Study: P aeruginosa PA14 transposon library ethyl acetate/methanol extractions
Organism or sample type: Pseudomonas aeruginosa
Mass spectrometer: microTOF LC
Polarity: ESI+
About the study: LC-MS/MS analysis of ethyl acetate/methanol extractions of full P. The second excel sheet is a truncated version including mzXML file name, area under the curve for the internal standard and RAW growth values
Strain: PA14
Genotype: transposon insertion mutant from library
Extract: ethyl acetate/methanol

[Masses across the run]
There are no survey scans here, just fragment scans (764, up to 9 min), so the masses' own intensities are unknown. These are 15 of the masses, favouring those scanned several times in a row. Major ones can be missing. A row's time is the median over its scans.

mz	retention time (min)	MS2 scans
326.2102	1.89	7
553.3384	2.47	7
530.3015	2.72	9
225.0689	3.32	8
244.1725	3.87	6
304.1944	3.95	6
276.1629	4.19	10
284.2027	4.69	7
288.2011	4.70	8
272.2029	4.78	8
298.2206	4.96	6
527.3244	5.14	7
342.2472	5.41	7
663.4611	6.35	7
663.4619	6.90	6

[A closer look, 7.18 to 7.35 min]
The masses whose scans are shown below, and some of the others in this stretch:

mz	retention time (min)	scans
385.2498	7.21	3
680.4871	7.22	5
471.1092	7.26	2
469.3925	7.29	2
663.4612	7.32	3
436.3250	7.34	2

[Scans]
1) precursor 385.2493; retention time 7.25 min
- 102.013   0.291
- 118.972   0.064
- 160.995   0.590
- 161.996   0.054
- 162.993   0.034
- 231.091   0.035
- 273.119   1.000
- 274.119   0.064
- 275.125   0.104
Tentative composition C19H37N4S2+.
Annotated peaks:
118.972: C2H3N2S2+
273.119: C11H21N4S2+ (C8H16 lost)
Chance of each structure for C19H36N4S2 [M+H]+:
6-(dioctylamino)-1H-1,3,5-triazine-2,4-dithione, CCCCCCCCN(CCCCCCCC)c1nc(=S)[nH]c(=S)[nH]1 0.10
6-[bis(2-ethylhexyl)amino]-1H-1,3,5-triazine-2,4-dithione, CCCCC(CC)CN(CC(CC)CCCC)c1nc(=S)[nH]c(=S)[nH]1 0.06
none of these 0.84

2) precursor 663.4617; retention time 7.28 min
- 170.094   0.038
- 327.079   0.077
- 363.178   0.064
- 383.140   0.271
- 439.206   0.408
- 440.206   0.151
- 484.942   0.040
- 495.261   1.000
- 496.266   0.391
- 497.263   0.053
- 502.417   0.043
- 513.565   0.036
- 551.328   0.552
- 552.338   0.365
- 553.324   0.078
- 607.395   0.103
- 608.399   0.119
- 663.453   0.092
Likely Tris(2,4-di-tert-butylphenyl)phosphate, CC(C)(C)c1ccc(OP(=O)(Oc2ccc(C(C)(C)C)cc2C(C)(C)C)Oc2ccc(C(C)(C)C)cc2C(C)(C)C)c(C(C)(C)C)c1 (C42H63O4P, [M+H]+). Likely class: Organic phosphoric acids and derivatives.
Annotated peaks:
363.178: C27H23O+
383.140: C22H24O4P+
439.206: C26H32O4P+
495.261: C30H40O4P+ (C12H24 lost)
551.328: C34H48O4P+ (C8H16 lost)
607.395: C38H56O4P+ (C4H8 lost)
663.453: C42H64O4P+ (precursor)
Chance of each structure for C42H63O4P [M+H]+:
Tris(2,4-di-tert-butylphenyl)phosphate, CC(C)(C)c1ccc(OP(=O)(Oc2ccc(C(C)(C)C)cc2C(C)(C)C)Oc2ccc(C(C)(C)C)cc2C(C)(C)C)c(C(C)(C)C)c1 0.82
none of these 0.18

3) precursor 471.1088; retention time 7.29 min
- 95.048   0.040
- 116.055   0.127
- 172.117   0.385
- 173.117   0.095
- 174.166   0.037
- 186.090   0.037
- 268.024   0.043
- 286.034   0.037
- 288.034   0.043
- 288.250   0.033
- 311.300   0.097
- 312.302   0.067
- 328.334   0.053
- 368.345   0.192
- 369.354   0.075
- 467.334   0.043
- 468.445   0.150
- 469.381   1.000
Tentative composition C26H16N4NaO4+. Another ion of the same compound would help confirm this. Some main peaks are unassigned, so the spectrum may be mixed.

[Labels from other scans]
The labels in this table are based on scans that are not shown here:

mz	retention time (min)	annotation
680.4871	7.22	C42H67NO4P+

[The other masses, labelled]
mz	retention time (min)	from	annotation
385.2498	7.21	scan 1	tentatively C19H37N4S2+
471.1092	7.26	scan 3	tentatively C26H16N4NaO4+ (the spectrum may be mixed)
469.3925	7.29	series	likely an ethoxylated polymer, in a series 44.026 Da apart in neutral mass
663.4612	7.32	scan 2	likely Tris(2,4-di-tert-butylphenyl)phosphate, C42H63O4P [M+H]+, usually a lab contaminant
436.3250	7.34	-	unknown